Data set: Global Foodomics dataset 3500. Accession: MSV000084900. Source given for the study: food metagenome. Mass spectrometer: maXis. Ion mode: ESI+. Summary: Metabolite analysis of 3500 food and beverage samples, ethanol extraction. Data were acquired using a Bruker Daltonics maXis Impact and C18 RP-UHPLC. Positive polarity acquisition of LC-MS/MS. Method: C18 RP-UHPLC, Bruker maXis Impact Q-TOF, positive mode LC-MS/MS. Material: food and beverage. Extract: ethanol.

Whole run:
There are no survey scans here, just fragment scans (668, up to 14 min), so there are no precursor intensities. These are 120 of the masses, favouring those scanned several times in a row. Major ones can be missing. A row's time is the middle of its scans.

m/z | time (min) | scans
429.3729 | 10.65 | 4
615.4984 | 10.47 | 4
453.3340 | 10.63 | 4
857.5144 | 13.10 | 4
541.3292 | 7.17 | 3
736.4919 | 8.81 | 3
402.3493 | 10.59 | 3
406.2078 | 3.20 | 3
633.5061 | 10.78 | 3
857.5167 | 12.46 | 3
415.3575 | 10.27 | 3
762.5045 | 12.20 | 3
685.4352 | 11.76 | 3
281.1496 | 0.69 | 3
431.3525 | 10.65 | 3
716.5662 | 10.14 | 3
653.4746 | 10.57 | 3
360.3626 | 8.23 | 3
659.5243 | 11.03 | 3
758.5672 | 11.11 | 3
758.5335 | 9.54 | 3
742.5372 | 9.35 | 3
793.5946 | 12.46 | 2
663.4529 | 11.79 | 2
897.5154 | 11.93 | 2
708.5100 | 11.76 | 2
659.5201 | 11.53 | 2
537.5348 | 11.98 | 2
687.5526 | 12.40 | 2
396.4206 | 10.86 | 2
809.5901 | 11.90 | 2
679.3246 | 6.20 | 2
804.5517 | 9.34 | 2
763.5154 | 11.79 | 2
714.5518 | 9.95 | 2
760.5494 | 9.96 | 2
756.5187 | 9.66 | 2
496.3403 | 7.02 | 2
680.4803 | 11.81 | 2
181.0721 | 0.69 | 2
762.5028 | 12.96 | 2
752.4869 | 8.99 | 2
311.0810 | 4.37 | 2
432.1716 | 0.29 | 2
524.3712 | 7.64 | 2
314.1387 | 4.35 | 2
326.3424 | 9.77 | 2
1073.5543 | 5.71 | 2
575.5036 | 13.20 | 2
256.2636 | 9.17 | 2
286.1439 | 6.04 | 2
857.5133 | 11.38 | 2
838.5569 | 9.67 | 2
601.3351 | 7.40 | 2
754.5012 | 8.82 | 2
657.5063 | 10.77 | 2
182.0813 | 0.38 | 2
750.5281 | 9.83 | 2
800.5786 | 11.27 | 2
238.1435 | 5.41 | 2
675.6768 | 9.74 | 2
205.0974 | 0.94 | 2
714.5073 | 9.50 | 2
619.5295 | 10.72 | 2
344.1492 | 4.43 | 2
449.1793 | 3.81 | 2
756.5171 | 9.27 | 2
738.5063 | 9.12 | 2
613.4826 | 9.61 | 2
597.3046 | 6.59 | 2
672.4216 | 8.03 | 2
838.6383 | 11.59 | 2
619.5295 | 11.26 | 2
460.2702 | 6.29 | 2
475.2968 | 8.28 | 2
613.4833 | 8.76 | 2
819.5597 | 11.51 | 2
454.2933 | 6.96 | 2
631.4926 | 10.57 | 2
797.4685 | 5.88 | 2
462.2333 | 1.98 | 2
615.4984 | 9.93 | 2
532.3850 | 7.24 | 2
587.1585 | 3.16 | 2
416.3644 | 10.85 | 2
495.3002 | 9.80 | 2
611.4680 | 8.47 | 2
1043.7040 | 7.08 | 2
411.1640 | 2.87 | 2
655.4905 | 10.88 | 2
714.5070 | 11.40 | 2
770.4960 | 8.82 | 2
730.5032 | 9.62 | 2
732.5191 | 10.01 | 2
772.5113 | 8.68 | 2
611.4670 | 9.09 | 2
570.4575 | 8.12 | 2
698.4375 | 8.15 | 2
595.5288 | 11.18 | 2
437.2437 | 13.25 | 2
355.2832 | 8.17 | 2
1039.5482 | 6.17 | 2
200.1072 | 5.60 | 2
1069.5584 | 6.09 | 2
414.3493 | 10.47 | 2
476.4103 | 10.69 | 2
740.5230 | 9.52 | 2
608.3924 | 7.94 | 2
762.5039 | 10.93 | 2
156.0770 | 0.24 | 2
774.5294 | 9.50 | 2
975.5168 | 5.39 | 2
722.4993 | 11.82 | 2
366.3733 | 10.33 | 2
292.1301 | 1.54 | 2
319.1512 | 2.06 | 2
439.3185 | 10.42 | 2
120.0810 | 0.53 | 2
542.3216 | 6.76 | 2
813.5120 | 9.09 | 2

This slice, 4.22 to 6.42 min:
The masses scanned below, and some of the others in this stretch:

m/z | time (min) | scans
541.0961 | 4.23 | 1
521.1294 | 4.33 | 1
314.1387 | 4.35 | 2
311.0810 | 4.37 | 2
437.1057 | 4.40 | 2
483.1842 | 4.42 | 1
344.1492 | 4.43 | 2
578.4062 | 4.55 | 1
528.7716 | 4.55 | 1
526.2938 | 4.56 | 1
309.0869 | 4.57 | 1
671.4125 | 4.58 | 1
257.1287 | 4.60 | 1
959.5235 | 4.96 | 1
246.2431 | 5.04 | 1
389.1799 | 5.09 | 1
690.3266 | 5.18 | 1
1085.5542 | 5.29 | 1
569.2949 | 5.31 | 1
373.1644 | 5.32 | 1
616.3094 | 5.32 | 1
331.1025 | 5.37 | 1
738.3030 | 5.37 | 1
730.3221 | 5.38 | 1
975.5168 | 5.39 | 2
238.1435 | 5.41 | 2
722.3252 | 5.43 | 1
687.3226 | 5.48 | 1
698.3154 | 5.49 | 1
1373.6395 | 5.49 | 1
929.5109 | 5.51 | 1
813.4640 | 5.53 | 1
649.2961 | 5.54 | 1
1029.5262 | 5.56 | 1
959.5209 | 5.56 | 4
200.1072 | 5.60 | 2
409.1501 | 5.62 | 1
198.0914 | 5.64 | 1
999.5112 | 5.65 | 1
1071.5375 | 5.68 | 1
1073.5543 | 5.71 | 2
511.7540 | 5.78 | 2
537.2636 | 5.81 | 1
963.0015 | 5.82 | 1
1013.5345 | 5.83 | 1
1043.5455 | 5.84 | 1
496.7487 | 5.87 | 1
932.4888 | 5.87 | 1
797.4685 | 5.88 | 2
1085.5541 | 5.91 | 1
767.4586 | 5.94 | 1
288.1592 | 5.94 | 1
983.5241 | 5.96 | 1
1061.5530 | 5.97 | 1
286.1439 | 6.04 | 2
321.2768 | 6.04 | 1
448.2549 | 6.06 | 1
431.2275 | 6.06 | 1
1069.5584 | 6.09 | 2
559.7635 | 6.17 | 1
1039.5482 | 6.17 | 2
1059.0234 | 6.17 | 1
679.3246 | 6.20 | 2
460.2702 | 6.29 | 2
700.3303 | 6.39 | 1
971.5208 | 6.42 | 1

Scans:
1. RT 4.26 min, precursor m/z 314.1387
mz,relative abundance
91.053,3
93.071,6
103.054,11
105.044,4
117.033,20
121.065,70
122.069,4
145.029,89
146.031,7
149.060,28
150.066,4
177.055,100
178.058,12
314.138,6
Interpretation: Neutral formula C18H19NO4 ([M+H]+); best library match feruloyltyramine, SMILES COc1cc(C=CC(=O)NCCc2ccc(O)cc2)ccc1O.
Peaks: m/z 103.054 C8H7+; m/z 117.033 C8H5O+ loss of C10H15NO3; m/z 121.065 C8H9O+ from *CCc1ccc(O)cc1; m/z 145.029 C9H5O2+ loss of C9H15NO2; m/z 149.060 C9H9O2+ from *C=Cc1ccc(O)c(OC)c1; m/z 177.055 C10H9O3+ feruloyl acylium; m/z 314.138 C18H20NO4+ precursor

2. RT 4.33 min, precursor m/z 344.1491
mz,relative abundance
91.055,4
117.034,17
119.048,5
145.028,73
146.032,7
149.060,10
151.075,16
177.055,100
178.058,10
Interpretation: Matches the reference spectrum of n-feruloyl-3-methoxytyramine. Formula C19H21NO5, ion [M+H]+, structure COc1cc(C=CC(O)=NCCc2ccc(O)c(OC)c2)ccc1O.
Peaks: m/z 117.034 C8H5O+; m/z 119.048 C8H7O+; m/z 145.028 C9H5O2+ loss of C10H17NO3; m/z 149.060 C9H9O2+ loss of C10H13NO3; m/z 151.075 C9H11O2+ loss of C10H11NO3; m/z 177.055 C10H9O3+ loss of C9H13NO2

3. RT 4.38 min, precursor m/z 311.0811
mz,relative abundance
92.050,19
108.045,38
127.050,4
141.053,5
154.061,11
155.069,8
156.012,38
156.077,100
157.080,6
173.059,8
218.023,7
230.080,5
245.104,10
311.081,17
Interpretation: The ion is C12H15N4O4S+. Estimated probability 1.00. Class: Benzene and substituted derivatives.
Peaks: m/z 92.050 C6H6N+; m/z 108.045 C6H6NO+; m/z 154.061 C6H8N3O2+ loss of C6H7NO2S; m/z 156.012 C6H6NO2S+ loss of C6H9N3O2; m/z 156.077 C6H10N3O2+ loss of C6H5NO2S; m/z 218.023 C6H8N3O4S+ loss of C6H7N; m/z 245.104 C12H13N4O2+ loss of H2O2S; m/z 311.081 C12H15N4O4S+ precursor

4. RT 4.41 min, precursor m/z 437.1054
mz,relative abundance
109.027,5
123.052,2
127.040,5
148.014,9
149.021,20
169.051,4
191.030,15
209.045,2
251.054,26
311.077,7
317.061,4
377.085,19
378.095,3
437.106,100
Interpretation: Ion C18H22NaO11+, likely [M+Na]+ of C18H22O11; structure open. Estimated probability 0.97.
Peaks: m/z 109.027 C4H6NaO2+; m/z 148.014 C6H5NaO3+•; m/z 149.021 C6H6NaO3+; m/z 169.051 C8H9O4+; m/z 209.045 C10H9O5+; m/z 251.054 C12H11O6+ loss of C6H11NaO5; m/z 311.077 C14H15O8+ loss of C4H7NaO3; m/z 377.085 C16H18NaO9+ loss of C2H4O2; m/z 437.106 C18H22NaO11+ precursor

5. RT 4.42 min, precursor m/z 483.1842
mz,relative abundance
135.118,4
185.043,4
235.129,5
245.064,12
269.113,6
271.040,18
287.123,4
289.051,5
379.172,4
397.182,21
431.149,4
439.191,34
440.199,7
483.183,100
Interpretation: Tentative composition C21H32NaO11+. This scan alone may not settle the call.

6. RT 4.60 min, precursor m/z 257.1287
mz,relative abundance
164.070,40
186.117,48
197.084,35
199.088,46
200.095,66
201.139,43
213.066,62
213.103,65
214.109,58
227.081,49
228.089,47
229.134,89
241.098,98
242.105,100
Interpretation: Tentative composition C15H17N2O2+. Estimated probability 0.82.
Peaks: m/z 164.070 C9H10NO2+ loss of C6H7N; m/z 197.084 C13H11NO+•; m/z 200.095 C12H12N2O+•; m/z 201.139 C13H17N2+ loss of C2O2; m/z 213.066 C12H9N2O2+ loss of C3H8; m/z 213.103 C13H13N2O+ loss of C2H4O; m/z 227.081 C13H11N2O2+ loss of C2H6; m/z 228.089 C13H12N2O2+•; m/z 229.134 C14H17N2O+ loss of CO; m/z 241.098 C14H13N2O2+ loss of CH4; m/z 242.105 C14H14N2O2+•

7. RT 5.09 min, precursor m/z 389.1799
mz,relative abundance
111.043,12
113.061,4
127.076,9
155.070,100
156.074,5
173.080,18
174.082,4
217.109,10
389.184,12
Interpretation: Tentatively 1,4,7,14,17-pentaoxacyclotricosane-8,13,18,23-tetrone, O=C1CCCCC(=O)OCCOC(=O)CCCCC(=O)OCCOCCO1 (C18H28O9, [M+H]+). Estimated probability 0.63.
Peaks: m/z 111.043 C6H7O2+; m/z 113.061 C6H9O2+; m/z 127.076 C7H11O2+; m/z 155.070 C8H11O3+; m/z 173.080 C8H13O4+; m/z 389.184 C18H29O9+ precursor
Candidates for C18H28O9 [M+H]+, with the chance of each: 1,4,7,14,17-pentaoxacyclotricosane-8,13,18,23-tetrone, O=C1CCCCC(=O)OCCOC(=O)CCCCC(=O)OCCOCCO1: 0.63; other: 0.37

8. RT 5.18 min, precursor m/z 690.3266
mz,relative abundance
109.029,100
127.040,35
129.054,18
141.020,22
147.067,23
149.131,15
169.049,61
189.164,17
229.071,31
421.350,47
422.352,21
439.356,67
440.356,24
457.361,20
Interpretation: Low-mass fragments fit 147.067 C7H7N4+, 127.040 C6H7O3+, 109.029 C6H5O2+.

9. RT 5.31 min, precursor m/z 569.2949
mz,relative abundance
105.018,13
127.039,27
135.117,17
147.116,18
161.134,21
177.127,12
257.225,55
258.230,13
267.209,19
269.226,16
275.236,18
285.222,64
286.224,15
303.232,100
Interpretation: Tentative composition C29H45O11+. Estimated probability 0.81.
Peaks: m/z 105.018 C3H5O4+; m/z 127.039 C6H7O3+; m/z 135.117 C10H15+; m/z 147.116 C11H15+; m/z 177.127 C12H17O+; m/z 269.226 C20H29+; m/z 275.236 C19H31O+; m/z 285.222 C20H29O+; m/z 303.232 C20H31O2+

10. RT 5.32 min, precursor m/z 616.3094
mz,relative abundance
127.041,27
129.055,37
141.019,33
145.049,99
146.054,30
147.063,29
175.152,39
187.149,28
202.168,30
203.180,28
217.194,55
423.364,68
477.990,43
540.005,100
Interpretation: Low-mass fragments fit 141.019 C6H5O4+, 129.055 C6H9O3+.

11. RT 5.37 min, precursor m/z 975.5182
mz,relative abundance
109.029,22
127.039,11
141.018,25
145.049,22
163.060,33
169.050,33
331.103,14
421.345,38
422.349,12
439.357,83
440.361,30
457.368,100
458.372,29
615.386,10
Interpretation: Ion C48H79O20+, likely [M+H]+ of C48H78O20; structure open. Estimated probability 0.96.
Peaks: m/z 109.029 C6H5O2+; m/z 127.039 C6H7O3+; m/z 141.018 C6H5O4+; m/z 145.049 C6H9O4+; m/z 163.060 C6H11O5+; m/z 169.050 C8H9O4+; m/z 331.103 C14H19O9+; m/z 421.345 C30H45O+; m/z 439.357 C30H47O2+; m/z 457.368 C30H49O3+

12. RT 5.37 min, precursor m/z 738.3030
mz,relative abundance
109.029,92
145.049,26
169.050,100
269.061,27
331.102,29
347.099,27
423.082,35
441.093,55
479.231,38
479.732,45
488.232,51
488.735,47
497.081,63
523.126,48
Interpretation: Low-mass fragments fit 109.029 C6H5O2+.

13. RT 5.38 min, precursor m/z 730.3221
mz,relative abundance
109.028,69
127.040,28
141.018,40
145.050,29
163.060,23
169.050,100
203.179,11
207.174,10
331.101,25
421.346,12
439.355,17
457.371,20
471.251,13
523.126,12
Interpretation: Low-mass fragments fit 127.040 C6H7O3+, 109.028 C6H5O2+.

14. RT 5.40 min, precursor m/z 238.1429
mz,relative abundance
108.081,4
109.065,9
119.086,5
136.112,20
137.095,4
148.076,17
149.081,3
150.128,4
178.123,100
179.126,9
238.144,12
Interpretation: Ion C13H20NO3+, likely [M+H]+ of C13H19NO3; structure open. Estimated probability 0.89.
Peaks: m/z 108.081 C7H10N+ loss of C6H10O3; m/z 109.065 C7H9O+ loss of C6H11NO2; m/z 119.086 C9H11+ loss of C4H9NO3; m/z 136.112 C9H14N+ loss of C4H6O3; m/z 148.076 C9H10NO+ loss of C4H10O2; m/z 178.123 C11H16NO+ loss of C2H4O2; m/z 238.144 C13H20NO3+ precursor

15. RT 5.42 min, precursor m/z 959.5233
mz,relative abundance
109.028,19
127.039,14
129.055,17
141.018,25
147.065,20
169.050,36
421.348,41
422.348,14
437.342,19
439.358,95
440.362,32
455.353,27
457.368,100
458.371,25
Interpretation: [M+H]+ of C48H78O19; a weak lead is CC1OC(OC2C(OC3C(OC4CCC5(C)C(CCC6(C)C5CC=C5C7CC(C)(CO)CC(O)C7(C)CCC56C)C4(C)CO)OC(C(=O)O)C(O)C3O)OC(CO)C(O)C2O)C(O)C(O)C1O or something close to it. Estimated probability 0.52.
Peaks: m/z 109.028 C6H5O2+; m/z 127.039 C6H7O3+; m/z 129.055 C6H9O3+; m/z 141.018 C6H5O4+; m/z 147.065 C6H11O4+; m/z 169.050 C8H9O4+; m/z 421.348 C30H45O+; m/z 437.342 C30H45O2+; m/z 439.358 C30H47O2+; m/z 455.353 C30H47O3+; m/z 457.368 C30H49O3+
Candidates for C48H78O19 [M+H]+, with the chance of each: CC1OC(OC2C(OC3C(OC4CCC5(C)C(CCC6(C)C5CC=C5C7CC(C)(CO)CC(O)C7(C)CCC56C)C4(C)CO)OC(C(=O)O)C(O)C3O)OC(CO)C(O)C2O)C(O)C(O)C1O: 0.26; soyasaponin A3, CC1OC(OC2C(OC3C(OC4CCC5(C)C(CCC6(C)C5CC=C5C7CC(C)(C)C(O)C(O)C7(C)CCC56C)C4(C)CO)OC(C(=O)O)C(O)C3O)OC(CO)C(O)C2O)C(O)C(O)C1O: 0.11; CC1OC(OC2C(OC3C(OC4CCC5(C)C(CCC6(C)C5CC=C5C7CC(C)(CO)C(C)C(O)C7(C)CCC56C)C4CO)OC(C(=O)O)C(O)C3O)OC(CO)C(O)C2O)C(O)C(O)C1O: 0.05; other: 0.58

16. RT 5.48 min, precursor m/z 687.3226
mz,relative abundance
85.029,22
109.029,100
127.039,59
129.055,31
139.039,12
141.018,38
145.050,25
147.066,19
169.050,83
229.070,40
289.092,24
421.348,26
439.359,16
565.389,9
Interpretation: Low-mass fragments fit 139.039 C7H7O3+, 129.055 C6H9O3+, 127.039 C6H7O3+, 109.029 C6H5O2+, 85.029 C4H5O2+.

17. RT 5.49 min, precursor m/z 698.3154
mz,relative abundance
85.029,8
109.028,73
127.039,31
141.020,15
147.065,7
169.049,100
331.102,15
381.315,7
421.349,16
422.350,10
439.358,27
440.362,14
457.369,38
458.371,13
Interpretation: Low-mass fragments fit 127.039 C6H7O3+.

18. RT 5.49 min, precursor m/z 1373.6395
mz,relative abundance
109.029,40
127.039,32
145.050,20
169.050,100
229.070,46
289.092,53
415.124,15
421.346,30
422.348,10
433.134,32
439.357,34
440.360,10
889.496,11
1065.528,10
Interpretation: Low-mass fragments fit 127.039 C6H7O3+, 109.029 C6H5O2+.

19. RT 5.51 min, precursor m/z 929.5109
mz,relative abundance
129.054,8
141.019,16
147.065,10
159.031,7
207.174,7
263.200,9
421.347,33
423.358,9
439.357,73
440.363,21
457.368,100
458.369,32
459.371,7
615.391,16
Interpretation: Ion C47H77O18+, likely [M+H]+ of C47H76O18; structure open. Estimated probability 0.95.
Peaks: m/z 129.054 C6H9O3+; m/z 141.019 C6H5O4+; m/z 147.065 C6H11O4+; m/z 207.174 C14H23O+; m/z 263.200 C17H27O2+; m/z 421.347 C30H45O+; m/z 439.357 C30H47O2+; m/z 457.368 C30H49O3+; m/z 615.391 C36H55O8+
Candidates for C47H76O18 [M+H]+, with the chance of each: CC1OC(OC2C(OC3C(OC4CCC5(C)C(CCC6(C)C5CC=C5C7CC(C)(CO)CC(O)C7(C)CCC56C)C4(C)CO)OC(C(=O)O)C(O)C3O)OCC(O)C2O)C(O)C(O)C1O: 0.28; CC1OC(OC2C(OC3C(OC4CCC5(C)C(CCC6(C)C5CC=C5C7CC(C)(C)C(O)C(O)C7(C)CCC56C)C4(C)CO)OC(C(=O)O)C(O)C3O)OCC(O)C2O)C(O)C(O)C1O: 0.03; other: 0.69

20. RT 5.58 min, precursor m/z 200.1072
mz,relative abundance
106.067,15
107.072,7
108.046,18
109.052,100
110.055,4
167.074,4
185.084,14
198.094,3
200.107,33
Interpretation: Ion C13H14NO+, likely [M+H]+ of C13H13NO; structure open. This scan alone may not settle the call. Estimated probability 0.93.
Peaks: m/z 109.052 C6H7NO+•; m/z 185.084 C12H11NO+•; m/z 200.107 C13H14NO+ precursor

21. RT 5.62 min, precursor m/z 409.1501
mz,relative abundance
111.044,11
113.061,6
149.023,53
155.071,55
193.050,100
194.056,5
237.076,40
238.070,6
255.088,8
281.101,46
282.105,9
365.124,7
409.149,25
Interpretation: [M+H]+ of C20H24O9; a weak lead is O=C1CCCCC(=O)OCCOC(=O)c2ccccc2C(=O)OCCOCCO1 or something close to it. Estimated probability 0.51.
Peaks: m/z 111.044 C6H7O2+; m/z 149.023 C8H5O3+; m/z 155.071 C8H11O3+; m/z 193.050 C10H9O4+; m/z 237.076 C12H13O5+ loss of C8H12O4; m/z 255.088 C12H15O6+ loss of C8H10O3; m/z 281.101 C14H17O6+ loss of C6H8O3; m/z 365.124 C18H21O8+ loss of C2H4O; m/z 409.149 C20H25O9+ precursor
Candidates for C20H24O9 [M+H]+, with the chance of each: O=C1CCCCC(=O)OCCOC(=O)c2ccccc2C(=O)OCCOCCO1: 0.18; O=C1CCCCC(=O)OCCOC(=O)c2cccc(c2)C(=O)OCCOCCO1: 0.11; other: 0.71

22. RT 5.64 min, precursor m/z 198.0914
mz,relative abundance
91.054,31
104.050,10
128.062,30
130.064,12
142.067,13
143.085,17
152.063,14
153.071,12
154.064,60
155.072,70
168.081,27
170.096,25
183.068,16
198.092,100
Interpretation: Tentative composition C13H12NO+. This spectrum alone may not be enough to confirm it. Estimated probability 0.79.
Peaks: m/z 91.054 C7H7+ loss of C6H5NO; m/z 104.050 C7H6N+ loss of C6H6O; m/z 128.062 C10H8+•; m/z 130.064 C9H8N+ loss of C4H4O; m/z 143.085 C11H11+ loss of C2HNO; m/z 153.071 C12H9+ loss of CH3NO; m/z 154.064 C11H8N+ loss of C2H4O; m/z 168.081 C12H10N+ loss of CH2O; m/z 170.096 C12H12N+ loss of CO; m/z 183.068 C12H9NO+•; m/z 198.092 C13H12NO+ precursor

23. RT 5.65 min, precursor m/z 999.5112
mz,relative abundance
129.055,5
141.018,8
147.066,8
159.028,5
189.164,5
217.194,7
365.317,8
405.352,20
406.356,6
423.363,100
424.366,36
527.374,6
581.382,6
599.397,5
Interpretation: Ion C50H79O20+, likely [M+H]+ of C50H78O20; structure open. Estimated probability 0.81.
Peaks: m/z 129.055 C6H9O3+; m/z 141.018 C6H5O4+; m/z 147.066 C6H11O4+; m/z 159.028 C6H7O5+; m/z 189.164 C14H21+; m/z 405.352 C30H45+; m/z 423.363 C30H47O+; m/z 581.382 C36H53O6+; m/z 599.397 C36H55O7+

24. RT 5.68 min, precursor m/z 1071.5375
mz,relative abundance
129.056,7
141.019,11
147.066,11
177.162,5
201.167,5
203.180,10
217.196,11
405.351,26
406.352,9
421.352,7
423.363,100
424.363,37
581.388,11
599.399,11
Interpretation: Ion C53H83O22+, likely [M+H]+ of C53H82O22; structure open. Estimated probability 0.76.
Peaks: m/z 141.019 C6H5O4+; m/z 147.066 C6H11O4+; m/z 203.180 C15H23+; m/z 217.196 C16H25+; m/z 405.351 C30H45+; m/z 421.352 C23H49O6+; m/z 423.363 C30H47O+; m/z 599.399 C29H59O12+

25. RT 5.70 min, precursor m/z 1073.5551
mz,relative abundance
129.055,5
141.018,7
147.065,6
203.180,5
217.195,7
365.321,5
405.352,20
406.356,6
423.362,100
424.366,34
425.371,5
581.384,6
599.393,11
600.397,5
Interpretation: Ion C53H85O22+, likely [M+H]+ of C53H84O22; structure open. Estimated probability 0.82.
Peaks: m/z 129.055 C6H9O3+; m/z 141.018 C6H5O4+; m/z 147.065 C6H11O4+; m/z 203.180 C15H23+; m/z 217.195 C16H25+; m/z 365.321 C27H41+; m/z 405.352 C30H45+; m/z 423.362 C30H47O+; m/z 599.393 C36H55O7+

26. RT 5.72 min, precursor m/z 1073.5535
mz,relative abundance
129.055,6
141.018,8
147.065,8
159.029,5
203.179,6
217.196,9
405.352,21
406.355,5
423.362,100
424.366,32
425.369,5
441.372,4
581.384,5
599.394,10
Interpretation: Ion C53H85O22+, likely [M+H]+ of C53H84O22; structure open. Estimated probability 0.82.
Peaks: m/z 129.055 C6H9O3+; m/z 141.018 C6H5O4+; m/z 147.065 C6H11O4+; m/z 159.029 C6H7O5+; m/z 203.179 C15H23+; m/z 217.196 C16H25+; m/z 405.352 C30H45+; m/z 423.362 C30H47O+; m/z 441.372 C30H49O2+; m/z 599.394 C36H55O7+

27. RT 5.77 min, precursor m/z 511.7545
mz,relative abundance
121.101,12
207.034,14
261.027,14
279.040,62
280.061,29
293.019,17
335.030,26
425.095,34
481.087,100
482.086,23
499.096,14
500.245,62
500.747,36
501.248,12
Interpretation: Low-mass fragments fit 121.101 C9H13+.

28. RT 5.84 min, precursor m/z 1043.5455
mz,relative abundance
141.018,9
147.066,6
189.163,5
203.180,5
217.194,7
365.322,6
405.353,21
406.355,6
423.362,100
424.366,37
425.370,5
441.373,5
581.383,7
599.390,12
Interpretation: Ion C52H83O21+, likely [M+H]+ of C52H82O21; structure open. Estimated probability 0.75.
Peaks: m/z 141.018 C6H5O4+; m/z 147.066 C6H11O4+; m/z 203.180 C15H23+; m/z 365.322 C27H41+; m/z 405.353 C30H45+; m/z 423.362 C30H47O+; m/z 441.373 C30H49O2+; m/z 581.383 C36H53O6+

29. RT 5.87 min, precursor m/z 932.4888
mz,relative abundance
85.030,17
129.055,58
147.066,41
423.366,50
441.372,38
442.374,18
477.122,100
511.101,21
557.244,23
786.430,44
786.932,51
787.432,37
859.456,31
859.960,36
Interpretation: Neutral losses: C6H10O4 to 786.430. Low-mass fragments fit 129.055 C6H9O3+.

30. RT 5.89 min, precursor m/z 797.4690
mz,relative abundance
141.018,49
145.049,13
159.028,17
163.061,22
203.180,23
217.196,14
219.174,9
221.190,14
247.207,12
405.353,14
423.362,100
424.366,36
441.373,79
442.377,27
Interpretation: [M+H]+ of C42H68O14; a weak lead is Soyasaponin III, CC1(C)CC(O)C2(C)CCC3(C)C(=CCC4C5(C)CCC(OC6OC(C(=O)O)C(O)C(O)C6OC6OC(CO)C(O)C(O)C6O)C(C)(CO)C5CCC43C)C2C1 or something close to it. Estimated probability 0.69.
Peaks: m/z 141.018 C6H5O4+; m/z 145.049 C6H9O4+; m/z 159.028 C6H7O5+; m/z 163.061 C6H11O5+; m/z 203.180 C15H23+; m/z 217.196 C16H25+; m/z 219.174 C15H23O+; m/z 221.190 C15H25O+; m/z 247.207 C17H27O+; m/z 405.353 C30H45+; m/z 423.362 C30H47O+; m/z 441.373 C30H49O2+

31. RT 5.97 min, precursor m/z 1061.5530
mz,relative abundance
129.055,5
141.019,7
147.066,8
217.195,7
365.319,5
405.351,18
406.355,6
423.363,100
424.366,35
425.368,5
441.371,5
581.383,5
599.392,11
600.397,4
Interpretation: Ion C52H85O22+, likely [M+H]+ of C52H84O22; structure open. Estimated probability 0.84.
Peaks: m/z 129.055 C6H9O3+; m/z 141.019 C6H5O4+; m/z 147.066 C6H11O4+; m/z 217.195 C16H25+; m/z 365.319 C27H41+; m/z 405.351 C30H45+; m/z 423.363 C30H47O+; m/z 441.371 C30H49O2+; m/z 599.392 C36H55O7+

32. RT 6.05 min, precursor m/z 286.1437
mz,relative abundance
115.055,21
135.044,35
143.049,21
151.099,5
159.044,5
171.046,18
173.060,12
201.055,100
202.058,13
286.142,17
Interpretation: Level 2: Piperine | C17H19NO3 | [M+H]+ | O=C(C=CC=Cc1ccc2c(c1)OCO2)N1CCCCC1.
Peaks: m/z 115.055 C9H7+ loss of C8H13NO3; m/z 135.044 C8H7O2+ loss of C9H13NO; m/z 143.049 C10H7O+ loss of C7H13NO2; m/z 159.044 C10H7O2+ loss of C7H13NO; m/z 173.060 C11H9O2+ from *C=CC=Cc1ccc2c(c1)OCO2; m/z 201.055 C12H9O3+ from *C(=O)C=CC=Cc1ccc2c(c1)OCO2; m/z 286.142 C17H20NO3+ precursor

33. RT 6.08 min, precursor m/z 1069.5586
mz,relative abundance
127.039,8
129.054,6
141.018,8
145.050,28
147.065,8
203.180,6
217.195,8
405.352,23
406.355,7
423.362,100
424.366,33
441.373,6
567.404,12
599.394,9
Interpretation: Likely Soyasaponin bg, CC1=C(O)C(=O)CC(OC2CC(C)(C)CC3C4=CCC5C6(C)CCC(OC7OC(C(=O)O)C(O)C(O)C7OC7OC(CO)C(O)C(O)C7OC7OC(C)C(O)C(O)C7O)C(C)(CO)C6CCC5(C)C4(C)CCC23C)O1 or a close isomer (C54H84O21, [M+H]+). Estimated probability 0.72.
Peaks: m/z 127.039 C6H7O3+; m/z 129.054 C6H9O3+; m/z 141.018 C6H5O4+; m/z 145.050 C6H9O4+; m/z 147.065 C6H11O4+; m/z 203.180 C15H23+; m/z 217.195 C16H25+; m/z 405.352 C30H45+; m/z 423.362 C30H47O+; m/z 441.373 C30H49O2+; m/z 599.394 C36H55O7+

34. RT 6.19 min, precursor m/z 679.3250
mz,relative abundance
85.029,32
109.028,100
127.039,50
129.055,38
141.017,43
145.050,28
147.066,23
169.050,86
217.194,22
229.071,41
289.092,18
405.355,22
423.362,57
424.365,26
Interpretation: Low-mass fragments fit 129.055 C6H9O3+, 127.039 C6H7O3+, 109.028 C6H5O2+, 85.029 C4H5O2+.

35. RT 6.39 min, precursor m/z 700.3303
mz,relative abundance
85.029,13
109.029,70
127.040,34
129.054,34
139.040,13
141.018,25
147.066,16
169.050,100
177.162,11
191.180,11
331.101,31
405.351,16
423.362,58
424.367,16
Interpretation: Low-mass fragments fit 139.040 C7H7O3+, 127.040 C6H7O3+, 109.029 C6H5O2+, 85.029 C4H5O2+.

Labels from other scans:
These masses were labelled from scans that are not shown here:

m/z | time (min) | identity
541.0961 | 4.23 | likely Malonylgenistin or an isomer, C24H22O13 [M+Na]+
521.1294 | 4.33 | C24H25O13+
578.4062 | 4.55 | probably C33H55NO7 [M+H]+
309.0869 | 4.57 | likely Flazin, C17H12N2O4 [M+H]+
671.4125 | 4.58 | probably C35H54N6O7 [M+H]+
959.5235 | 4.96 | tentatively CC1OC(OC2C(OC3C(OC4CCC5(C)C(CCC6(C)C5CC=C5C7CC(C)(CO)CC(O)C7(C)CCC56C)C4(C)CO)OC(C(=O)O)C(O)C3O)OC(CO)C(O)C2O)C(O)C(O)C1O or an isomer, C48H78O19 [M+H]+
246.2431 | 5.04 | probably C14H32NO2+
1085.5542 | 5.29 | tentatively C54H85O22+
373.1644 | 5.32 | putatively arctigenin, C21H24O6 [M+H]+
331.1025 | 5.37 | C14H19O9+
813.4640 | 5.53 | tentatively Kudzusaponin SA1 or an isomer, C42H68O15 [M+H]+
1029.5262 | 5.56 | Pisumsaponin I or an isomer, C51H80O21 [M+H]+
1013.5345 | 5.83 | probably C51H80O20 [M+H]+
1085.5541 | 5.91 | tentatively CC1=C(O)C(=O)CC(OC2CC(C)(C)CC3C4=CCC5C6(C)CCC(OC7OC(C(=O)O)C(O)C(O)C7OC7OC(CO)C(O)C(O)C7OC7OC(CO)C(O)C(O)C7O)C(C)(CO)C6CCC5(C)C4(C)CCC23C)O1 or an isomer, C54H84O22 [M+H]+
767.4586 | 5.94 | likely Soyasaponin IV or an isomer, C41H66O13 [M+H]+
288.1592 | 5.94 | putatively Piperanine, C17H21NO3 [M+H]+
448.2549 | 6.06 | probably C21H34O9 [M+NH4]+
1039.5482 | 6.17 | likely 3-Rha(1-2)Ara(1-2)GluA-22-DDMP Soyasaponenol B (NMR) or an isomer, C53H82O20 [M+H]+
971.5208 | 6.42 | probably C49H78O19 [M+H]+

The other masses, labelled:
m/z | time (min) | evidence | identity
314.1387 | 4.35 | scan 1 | putatively feruloyltyramine, C18H19NO4 [M+H]+
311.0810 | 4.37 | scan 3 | C12H15N4O4S+
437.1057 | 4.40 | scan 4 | probably C18H22O11 [M+Na]+
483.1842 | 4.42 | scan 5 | tentatively C21H32NaO11+
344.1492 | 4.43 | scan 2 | putatively n-feruloyl-3-methoxytyramine, C19H21NO5 [M+H]+
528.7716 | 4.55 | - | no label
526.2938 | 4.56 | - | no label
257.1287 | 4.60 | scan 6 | tentatively C15H17N2O2+
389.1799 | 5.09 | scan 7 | tentatively 1,4,7,14,17-pentaoxacyclotricosane-8,13,18,23-tetrone, C18H28O9 [M+H]+, usually a lab contaminant
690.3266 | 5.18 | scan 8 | no label
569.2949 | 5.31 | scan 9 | tentatively C29H45O11+
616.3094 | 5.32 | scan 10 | no label
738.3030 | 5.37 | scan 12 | no label
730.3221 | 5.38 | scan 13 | no label
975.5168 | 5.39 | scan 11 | probably C48H78O20 [M+H]+
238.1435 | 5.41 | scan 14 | probably C13H19NO3 [M+H]+
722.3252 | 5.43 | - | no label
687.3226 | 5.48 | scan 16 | no label
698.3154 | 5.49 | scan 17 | no label
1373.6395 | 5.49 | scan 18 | no label
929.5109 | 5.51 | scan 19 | probably C47H76O18 [M+H]+
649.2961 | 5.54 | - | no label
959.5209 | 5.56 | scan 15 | tentatively CC1OC(OC2C(OC3C(OC4CCC5(C)C(CCC6(C)C5CC=C5C7CC(C)(CO)CC(O)C7(C)CCC56C)C4(C)CO)OC(C(=O)O)C(O)C3O)OC(CO)C(O)C2O)C(O)C(O)C1O or an isomer, C48H78O19 [M+H]+
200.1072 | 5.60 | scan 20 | probably C13H13NO [M+H]+
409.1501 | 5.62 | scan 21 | tentatively O=C1CCCCC(=O)OCCOC(=O)c2ccccc2C(=O)OCCOCCO1 or an isomer, C20H24O9 [M+H]+, usually a lab contaminant
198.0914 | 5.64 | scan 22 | tentatively C13H12NO+
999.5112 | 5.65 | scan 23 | probably C50H78O20 [M+H]+
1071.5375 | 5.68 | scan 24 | probably C53H82O22 [M+H]+
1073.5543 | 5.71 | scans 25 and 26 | probably C53H84O22 [M+H]+
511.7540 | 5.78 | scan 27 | no label
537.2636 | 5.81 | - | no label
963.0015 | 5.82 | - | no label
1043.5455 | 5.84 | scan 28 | probably C52H82O21 [M+H]+
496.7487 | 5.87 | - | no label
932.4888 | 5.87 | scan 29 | no label
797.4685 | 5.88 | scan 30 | tentatively Soyasaponin III or an isomer, C42H68O14 [M+H]+
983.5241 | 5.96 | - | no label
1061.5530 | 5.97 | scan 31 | probably C52H84O22 [M+H]+
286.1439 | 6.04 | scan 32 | putatively Piperine, C17H19NO3 [M+H]+
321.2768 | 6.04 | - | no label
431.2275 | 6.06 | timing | probably [M+H]+ of the molecule that gives 448.2549 (C21H34O9)
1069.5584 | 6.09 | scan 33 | likely Soyasaponin bg or an isomer, C54H84O21 [M+H]+
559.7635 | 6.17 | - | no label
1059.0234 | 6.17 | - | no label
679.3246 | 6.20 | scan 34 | no label
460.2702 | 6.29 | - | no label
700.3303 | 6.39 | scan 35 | no label

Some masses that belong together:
- At 6.06 min, 2 masses probably come from one molecule, C21H34O9: 448.2549 [M+NH4]+ and 431.2275 [M+H]+.